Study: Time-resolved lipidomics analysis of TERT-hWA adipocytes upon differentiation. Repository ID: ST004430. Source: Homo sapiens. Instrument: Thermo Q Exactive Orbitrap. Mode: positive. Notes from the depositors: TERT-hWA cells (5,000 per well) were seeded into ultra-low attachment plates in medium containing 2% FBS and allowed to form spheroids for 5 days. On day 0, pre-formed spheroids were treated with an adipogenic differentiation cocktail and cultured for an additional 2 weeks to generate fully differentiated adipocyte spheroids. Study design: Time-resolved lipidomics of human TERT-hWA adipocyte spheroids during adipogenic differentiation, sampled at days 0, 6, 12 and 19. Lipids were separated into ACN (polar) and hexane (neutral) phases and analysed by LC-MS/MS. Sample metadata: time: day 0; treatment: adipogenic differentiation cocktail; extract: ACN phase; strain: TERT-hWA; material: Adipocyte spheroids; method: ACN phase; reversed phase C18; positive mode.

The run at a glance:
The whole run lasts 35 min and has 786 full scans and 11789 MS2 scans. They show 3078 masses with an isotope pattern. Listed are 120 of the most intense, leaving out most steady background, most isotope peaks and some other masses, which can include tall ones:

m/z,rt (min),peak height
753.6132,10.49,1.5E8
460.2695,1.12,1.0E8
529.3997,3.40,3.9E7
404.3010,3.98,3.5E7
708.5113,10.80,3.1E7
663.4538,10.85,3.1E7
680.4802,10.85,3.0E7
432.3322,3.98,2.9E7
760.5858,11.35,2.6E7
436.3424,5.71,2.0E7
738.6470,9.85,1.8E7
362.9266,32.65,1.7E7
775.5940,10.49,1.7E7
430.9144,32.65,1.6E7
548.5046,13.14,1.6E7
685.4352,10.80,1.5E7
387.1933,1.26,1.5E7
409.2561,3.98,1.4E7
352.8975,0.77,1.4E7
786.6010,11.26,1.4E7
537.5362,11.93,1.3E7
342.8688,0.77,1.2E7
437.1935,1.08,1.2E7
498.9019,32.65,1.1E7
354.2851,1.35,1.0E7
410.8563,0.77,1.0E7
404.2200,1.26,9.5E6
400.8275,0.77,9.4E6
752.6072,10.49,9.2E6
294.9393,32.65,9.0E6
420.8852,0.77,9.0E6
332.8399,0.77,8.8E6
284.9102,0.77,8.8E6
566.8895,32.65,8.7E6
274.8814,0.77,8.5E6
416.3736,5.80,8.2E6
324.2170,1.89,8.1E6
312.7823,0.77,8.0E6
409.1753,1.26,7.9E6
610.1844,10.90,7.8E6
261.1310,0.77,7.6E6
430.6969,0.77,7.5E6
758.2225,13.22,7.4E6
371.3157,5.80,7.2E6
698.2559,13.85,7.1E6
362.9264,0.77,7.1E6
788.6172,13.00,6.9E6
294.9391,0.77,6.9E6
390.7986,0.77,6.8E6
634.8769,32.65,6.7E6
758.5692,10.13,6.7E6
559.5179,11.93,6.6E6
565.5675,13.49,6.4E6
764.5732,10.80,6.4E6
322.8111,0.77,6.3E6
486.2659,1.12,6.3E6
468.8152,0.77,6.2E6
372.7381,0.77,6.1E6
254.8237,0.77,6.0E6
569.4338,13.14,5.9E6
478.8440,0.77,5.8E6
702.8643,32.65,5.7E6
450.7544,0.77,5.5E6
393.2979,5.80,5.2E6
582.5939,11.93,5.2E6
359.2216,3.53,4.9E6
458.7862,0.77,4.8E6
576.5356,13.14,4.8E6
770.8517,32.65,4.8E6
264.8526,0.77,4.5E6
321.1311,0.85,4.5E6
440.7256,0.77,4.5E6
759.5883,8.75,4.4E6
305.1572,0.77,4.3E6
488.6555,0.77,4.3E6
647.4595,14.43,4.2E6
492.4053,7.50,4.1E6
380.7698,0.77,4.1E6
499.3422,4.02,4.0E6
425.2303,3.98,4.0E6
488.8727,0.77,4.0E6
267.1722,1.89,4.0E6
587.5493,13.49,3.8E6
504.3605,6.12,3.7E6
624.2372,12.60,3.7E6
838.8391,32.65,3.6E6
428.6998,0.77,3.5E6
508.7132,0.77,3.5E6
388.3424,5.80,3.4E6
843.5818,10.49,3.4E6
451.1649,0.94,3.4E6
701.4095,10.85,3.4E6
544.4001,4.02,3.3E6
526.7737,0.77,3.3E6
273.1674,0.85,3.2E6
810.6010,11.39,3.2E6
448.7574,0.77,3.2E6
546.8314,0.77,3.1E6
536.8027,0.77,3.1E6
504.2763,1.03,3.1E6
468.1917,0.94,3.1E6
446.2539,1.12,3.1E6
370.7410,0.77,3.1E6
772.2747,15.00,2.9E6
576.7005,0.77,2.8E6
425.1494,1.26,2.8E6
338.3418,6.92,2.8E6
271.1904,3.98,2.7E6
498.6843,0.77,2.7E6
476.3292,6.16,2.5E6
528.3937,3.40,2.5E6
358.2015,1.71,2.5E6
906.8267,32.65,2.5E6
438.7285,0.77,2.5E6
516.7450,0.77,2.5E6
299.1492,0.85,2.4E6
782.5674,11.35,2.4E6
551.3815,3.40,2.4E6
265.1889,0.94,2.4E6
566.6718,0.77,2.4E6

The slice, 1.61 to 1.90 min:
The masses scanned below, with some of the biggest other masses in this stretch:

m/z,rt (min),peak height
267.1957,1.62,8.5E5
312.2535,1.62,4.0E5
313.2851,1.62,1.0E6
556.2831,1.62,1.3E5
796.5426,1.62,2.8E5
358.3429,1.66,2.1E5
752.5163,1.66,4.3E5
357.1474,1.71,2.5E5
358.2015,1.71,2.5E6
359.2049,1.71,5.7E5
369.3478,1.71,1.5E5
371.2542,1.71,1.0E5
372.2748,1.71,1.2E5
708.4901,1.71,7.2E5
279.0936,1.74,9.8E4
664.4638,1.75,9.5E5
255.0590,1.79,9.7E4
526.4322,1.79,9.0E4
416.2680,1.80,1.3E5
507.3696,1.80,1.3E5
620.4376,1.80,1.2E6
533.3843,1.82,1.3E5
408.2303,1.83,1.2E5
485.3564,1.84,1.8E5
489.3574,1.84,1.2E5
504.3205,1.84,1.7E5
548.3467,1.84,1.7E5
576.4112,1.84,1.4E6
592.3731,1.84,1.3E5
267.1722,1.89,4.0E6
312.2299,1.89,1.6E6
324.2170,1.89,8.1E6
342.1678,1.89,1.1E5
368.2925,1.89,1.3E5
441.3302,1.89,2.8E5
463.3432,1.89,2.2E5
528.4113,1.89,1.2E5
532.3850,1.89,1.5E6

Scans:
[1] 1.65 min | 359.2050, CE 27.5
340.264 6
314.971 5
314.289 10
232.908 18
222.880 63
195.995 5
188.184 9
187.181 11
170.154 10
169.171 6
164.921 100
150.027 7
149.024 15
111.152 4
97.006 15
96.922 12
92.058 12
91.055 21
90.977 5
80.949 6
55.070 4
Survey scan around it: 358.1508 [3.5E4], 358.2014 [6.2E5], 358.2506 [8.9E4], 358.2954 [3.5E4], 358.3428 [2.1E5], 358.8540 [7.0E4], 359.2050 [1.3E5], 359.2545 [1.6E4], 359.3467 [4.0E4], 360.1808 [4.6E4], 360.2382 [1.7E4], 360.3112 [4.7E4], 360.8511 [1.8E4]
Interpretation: Composition C21H28NO4+; not identified further. The selected precursor is its M+1 isotope peak. The spectrum may be mixed.

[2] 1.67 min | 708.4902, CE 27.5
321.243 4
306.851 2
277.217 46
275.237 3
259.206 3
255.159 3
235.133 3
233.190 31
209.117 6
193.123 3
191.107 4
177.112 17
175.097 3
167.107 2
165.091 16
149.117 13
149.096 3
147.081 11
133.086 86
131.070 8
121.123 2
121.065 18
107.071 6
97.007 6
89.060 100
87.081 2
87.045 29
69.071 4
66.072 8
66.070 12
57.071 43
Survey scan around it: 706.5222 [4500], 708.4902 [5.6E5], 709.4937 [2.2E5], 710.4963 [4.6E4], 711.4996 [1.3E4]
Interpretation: Fragment formulas: 277.217 C18H29O2+, 133.086 C6H13O3+, 89.060 C4H9O2+, 57.071 C4H9+. [M+NH4]+ of C36H66O12, probably Octoxynol-11, CC(C)(C)CC(C)(C)c1ccc(OCCOCCOCCOCCOCCOCCOCCOCCOCCOCCOCCO)cc1. Estimated probability 0.74. Class: Benzene and substituted derivatives.
Candidates for C36H66O12 [M+NH4]+, with the chance of each: Octoxynol-11, CC(C)(C)CC(C)(C)c1ccc(OCCOCCOCCOCCOCCOCCOCCOCCOCCOCCOCCO)cc1 74%; CCCCCCCCc1ccc(OCCOCCOCCOCCOCCOCCOCCOCCOCCOCCOCCO)cc1 3%; other 23%

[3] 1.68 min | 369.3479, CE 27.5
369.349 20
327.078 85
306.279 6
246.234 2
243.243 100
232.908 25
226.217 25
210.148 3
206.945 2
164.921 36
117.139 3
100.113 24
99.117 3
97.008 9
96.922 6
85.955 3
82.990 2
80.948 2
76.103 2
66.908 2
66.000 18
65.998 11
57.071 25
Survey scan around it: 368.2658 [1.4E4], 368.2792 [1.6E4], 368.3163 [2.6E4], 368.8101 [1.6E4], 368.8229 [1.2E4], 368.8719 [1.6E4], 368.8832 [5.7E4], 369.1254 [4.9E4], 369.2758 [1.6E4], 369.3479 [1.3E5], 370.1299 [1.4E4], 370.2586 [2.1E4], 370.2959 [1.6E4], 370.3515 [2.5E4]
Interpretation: Assigned ions: 243.243 C14H31N2O+, 57.071 C4H9+. Best ion formula, uncertain: C22H45N2O2+. Estimated probability 0.61. The spectrum may be mixed.
Candidates for C22H44N2O2 [M+H]+, with the chance of each: 2-ethyl-N-[6-(2-ethylhexanoylamino)hexyl]hexanamide, CCCCC(CC)C(=O)NCCCCCCNC(=O)C(CC)CCCC 24%; CCCC(CCC)C(=O)NCCCCCCNC(=O)C(CCC)CCC (in silico) 5%; other 71%

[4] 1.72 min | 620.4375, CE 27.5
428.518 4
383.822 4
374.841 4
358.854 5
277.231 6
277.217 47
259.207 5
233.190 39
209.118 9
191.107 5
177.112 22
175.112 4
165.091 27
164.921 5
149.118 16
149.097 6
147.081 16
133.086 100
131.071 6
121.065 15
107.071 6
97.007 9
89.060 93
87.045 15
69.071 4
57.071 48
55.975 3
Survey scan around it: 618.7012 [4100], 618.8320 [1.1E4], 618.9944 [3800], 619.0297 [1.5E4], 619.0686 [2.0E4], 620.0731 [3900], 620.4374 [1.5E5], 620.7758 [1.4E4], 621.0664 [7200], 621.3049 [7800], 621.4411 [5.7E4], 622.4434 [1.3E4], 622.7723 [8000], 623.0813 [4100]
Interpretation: Likely formula C32H58O10 ([M+NH4]+, ion C32H62NO10+). Estimated probability 0.96.
Candidates for C32H58O10 [M+NH4]+, with the chance of each: Igepal CA, CC(C)(C)CC(C)(C)c1ccc(OCCOCCOCCOCCOCCOCCOCCOCCOCCO)cc1 48%; CCCCCCCCc1ccc(OCCOCCOCCOCCOCCOCCOCCOCCOCCO)cc1 10%; other 42%

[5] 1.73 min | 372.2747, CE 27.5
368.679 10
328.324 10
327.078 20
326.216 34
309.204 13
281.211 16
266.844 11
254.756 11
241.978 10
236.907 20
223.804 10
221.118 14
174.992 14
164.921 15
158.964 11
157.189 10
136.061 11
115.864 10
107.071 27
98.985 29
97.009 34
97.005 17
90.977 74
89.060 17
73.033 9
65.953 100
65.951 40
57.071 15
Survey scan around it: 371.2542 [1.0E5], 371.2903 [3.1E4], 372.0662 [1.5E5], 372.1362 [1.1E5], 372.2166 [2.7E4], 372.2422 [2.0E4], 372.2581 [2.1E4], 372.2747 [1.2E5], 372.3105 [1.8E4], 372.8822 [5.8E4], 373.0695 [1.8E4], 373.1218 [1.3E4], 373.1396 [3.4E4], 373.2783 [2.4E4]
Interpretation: Small ions: 107.071 C4H11O3+, 89.060 C4H9O2+. No confident formula. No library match. The spectrum may be mixed.

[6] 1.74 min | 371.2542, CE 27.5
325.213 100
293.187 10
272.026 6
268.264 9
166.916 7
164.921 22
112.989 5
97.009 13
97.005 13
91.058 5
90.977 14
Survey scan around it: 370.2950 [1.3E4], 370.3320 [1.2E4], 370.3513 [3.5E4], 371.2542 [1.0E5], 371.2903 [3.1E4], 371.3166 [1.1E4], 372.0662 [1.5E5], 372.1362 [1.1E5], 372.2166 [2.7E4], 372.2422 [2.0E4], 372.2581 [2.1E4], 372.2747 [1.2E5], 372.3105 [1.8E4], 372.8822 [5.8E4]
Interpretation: Losses from the precursor: C2H6O to 325.213. Best ion formula, uncertain: C19H35N2O5+. This ion alone may not settle the call. Estimated probability 0.76.

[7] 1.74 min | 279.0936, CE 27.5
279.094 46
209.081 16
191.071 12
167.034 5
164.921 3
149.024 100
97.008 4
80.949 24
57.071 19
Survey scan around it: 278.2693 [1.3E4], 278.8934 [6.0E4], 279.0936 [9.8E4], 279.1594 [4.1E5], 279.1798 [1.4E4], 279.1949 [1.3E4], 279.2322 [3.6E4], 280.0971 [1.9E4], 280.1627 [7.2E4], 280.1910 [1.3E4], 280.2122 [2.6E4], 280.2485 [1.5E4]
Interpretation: Best ion formula, uncertain: C18H16OP+. The call may need more than this one scan. Some main peaks are unassigned, so the spectrum may be mixed. The spectrum may be mixed.

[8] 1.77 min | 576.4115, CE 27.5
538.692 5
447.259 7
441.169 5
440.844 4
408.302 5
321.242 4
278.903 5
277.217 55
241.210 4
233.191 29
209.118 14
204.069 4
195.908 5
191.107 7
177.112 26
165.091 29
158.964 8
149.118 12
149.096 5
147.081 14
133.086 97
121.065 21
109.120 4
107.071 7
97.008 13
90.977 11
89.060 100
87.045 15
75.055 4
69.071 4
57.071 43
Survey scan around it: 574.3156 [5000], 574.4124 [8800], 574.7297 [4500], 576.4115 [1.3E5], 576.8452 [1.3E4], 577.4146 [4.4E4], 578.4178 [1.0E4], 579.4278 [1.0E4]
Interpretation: Fragments: 277.217 C18H29O2+, 133.086 C6H13O3+, 89.060 C4H9O2+, 57.071 C4H9+. Tentatively Anapoe-X-114, CC(C)(C)CC(C)(C)c1ccc(OCCOCCOCCOCCOCCOCCOCCOCCO)cc1 (C30H54O9, [M+NH4]+). Estimated probability 0.51.
Candidates for C30H54O9 [M+NH4]+, with the chance of each: Anapoe-X-114, CC(C)(C)CC(C)(C)c1ccc(OCCOCCOCCOCCOCCOCCOCCOCCO)cc1 51%; CCCCCCCCc1ccc(OCCOCCOCCOCCOCCOCCOCCOCCO)cc1 11%; other 38%

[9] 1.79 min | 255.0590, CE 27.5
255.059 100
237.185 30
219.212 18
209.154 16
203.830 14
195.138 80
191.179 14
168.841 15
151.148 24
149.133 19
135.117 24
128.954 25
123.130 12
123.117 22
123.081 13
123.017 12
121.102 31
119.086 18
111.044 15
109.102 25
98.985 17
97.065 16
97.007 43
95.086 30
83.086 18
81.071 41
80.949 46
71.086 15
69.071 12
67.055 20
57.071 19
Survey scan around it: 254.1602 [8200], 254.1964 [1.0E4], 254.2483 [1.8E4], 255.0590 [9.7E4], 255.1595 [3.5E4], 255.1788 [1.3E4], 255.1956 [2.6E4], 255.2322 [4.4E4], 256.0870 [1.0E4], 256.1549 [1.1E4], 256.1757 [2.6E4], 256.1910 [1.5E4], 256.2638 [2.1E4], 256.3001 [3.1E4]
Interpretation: No confident formula. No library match. The spectrum may be mixed.

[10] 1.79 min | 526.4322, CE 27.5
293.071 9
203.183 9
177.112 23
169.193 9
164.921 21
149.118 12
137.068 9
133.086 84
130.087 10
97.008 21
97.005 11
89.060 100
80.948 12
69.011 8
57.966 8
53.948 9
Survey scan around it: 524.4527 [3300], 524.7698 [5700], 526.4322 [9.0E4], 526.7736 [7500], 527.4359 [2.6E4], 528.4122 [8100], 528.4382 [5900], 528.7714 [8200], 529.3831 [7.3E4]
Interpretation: Likely formula C27H56O8 ([M+NH4]+, ion C27H60NO8+). Estimated probability 0.82.
Candidates for C27H56O8 [M+NH4]+, with the chance of each: CCCCCCCCCCCCCOCCOCCOCCOCCOCCOCCOCCO 44%; CC(C)CCCCCCCCCCOCCOCCOCCOCCOCCOCCOCCO 8%; other 48%

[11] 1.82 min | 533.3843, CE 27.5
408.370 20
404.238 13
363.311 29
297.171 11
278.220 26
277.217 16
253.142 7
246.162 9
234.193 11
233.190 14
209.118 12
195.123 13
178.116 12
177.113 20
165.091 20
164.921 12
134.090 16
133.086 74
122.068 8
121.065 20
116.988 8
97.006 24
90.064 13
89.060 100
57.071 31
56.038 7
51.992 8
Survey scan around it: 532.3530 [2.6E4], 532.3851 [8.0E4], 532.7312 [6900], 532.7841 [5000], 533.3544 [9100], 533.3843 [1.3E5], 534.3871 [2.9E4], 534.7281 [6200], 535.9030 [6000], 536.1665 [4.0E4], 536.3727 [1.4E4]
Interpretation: Peaks explained: 363.311 C20H43O5+, 165.091 C10H13O2+, 121.065 C8H9O+, 57.071 C4H9+. Best ion formula, uncertain: C32H53O6+. Estimated probability 0.51.

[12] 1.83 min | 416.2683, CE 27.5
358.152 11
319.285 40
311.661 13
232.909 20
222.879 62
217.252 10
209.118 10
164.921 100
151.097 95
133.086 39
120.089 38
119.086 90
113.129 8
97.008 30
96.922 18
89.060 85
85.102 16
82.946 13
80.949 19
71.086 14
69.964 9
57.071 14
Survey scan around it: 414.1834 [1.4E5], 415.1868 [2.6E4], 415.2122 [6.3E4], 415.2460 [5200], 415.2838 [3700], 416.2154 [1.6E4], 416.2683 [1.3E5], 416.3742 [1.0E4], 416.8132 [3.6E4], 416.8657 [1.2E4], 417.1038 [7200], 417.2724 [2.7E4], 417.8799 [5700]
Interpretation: Composition C18H42NO7S+; not identified further. Estimated probability 0.94.

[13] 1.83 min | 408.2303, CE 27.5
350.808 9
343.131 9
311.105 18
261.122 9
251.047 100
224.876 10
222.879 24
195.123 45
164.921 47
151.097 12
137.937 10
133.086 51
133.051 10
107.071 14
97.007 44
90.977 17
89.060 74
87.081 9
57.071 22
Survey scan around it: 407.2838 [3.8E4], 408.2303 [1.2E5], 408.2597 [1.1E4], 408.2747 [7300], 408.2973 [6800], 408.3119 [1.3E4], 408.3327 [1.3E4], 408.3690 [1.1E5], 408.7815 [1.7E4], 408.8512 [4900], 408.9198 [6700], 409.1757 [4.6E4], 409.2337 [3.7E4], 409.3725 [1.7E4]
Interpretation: Small ions: 151.097 C6H15O4+, 133.086 C6H13O3+, 133.051 C6H5N4+, 107.071 C4H11O3+, 89.060 C4H9O2+. No confident formula. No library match. The spectrum may be mixed.

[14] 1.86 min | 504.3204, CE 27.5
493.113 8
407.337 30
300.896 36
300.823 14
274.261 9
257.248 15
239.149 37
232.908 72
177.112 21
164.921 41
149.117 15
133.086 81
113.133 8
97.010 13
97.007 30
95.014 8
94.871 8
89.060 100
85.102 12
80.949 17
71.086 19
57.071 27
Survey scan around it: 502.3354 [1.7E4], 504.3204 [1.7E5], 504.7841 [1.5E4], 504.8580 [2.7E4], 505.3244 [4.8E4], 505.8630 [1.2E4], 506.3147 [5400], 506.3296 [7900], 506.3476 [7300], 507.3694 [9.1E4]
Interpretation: [M+NH4]+ of C22H46O9S; a weak lead is C12-alkyl-5-ethoxy-sulfate, CCCCCCCCCCCCOCCOCCOCCOCCOCCOS(=O)(=O)O or something close to it. Estimated probability 0.52.

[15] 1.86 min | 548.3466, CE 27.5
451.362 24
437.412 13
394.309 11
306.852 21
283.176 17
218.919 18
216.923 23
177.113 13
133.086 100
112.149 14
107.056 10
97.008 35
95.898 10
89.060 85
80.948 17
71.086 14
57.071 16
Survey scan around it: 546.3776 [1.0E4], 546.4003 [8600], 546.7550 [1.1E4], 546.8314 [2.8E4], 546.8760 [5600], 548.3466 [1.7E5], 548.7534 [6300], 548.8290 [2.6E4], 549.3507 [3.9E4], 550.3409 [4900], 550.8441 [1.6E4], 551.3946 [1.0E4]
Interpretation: Small ions: 133.086 C6H13O3+, 89.060 C4H9O2+. No confident formula. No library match.

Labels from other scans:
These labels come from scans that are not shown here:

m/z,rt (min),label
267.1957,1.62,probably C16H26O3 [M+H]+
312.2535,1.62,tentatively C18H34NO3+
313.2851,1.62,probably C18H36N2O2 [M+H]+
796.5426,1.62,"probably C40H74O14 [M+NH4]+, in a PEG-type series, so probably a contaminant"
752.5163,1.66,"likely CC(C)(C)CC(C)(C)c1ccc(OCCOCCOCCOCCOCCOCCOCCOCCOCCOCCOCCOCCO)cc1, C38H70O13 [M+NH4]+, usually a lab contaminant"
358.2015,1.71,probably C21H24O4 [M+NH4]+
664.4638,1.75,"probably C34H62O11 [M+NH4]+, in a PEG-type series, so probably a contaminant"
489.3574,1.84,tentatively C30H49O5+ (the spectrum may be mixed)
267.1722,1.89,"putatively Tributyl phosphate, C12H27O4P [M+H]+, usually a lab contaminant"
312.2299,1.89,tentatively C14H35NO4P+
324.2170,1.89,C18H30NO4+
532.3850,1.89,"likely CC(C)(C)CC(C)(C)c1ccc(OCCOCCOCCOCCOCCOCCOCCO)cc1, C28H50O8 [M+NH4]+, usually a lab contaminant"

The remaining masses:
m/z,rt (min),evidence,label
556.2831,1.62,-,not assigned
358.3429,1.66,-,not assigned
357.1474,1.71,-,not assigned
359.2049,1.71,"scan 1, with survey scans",probably an isotope peak of 358.2015
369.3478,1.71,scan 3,tentatively C22H45N2O2+ (the spectrum may be mixed)
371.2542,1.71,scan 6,tentatively C19H35N2O5+
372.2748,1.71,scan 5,not assigned
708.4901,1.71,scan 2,"likely Octoxynol-11, C36H66O12 [M+NH4]+, usually a lab contaminant"
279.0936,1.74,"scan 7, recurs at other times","tentatively C18H16OP+ (the spectrum may be mixed) (perhaps background, or a peak's tail)"
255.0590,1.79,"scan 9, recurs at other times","not assigned (perhaps background, or a peak's tail)"
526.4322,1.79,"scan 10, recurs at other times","probably C27H56O8 [M+NH4]+ (perhaps background, or a peak's tail)"
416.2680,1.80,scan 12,C18H42NO7S+
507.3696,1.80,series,"probably a PEG-type polymer or detergent, in a series 44.026 Da apart in neutral mass"
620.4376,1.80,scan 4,"probably C32H58O10 [M+NH4]+, in a PEG-type series, so probably a contaminant"
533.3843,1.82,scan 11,tentatively C32H53O6+
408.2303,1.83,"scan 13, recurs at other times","not assigned (perhaps background, or a peak's tail)"
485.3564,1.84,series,"probably a PEG-type polymer or detergent, in a series 44.026 Da apart in neutral mass"
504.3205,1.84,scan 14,"tentatively C12-alkyl-5-ethoxy-sulfate or an isomer, C22H46O9S [M+NH4]+, usually a lab contaminant"
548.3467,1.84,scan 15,not assigned
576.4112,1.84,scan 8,"tentatively Anapoe-X-114, C30H54O9 [M+NH4]+, usually a lab contaminant"
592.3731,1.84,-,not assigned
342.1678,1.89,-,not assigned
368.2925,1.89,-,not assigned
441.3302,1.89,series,"probably a PEG-type polymer or detergent, in a series 44.026 Da apart in neutral mass"
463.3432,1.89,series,"probably a PEG-type polymer or detergent, in a series 44.026 Da apart in neutral mass"
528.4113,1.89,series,"probably a PEG-type polymer or detergent, in a series 44.026 Da apart in neutral mass"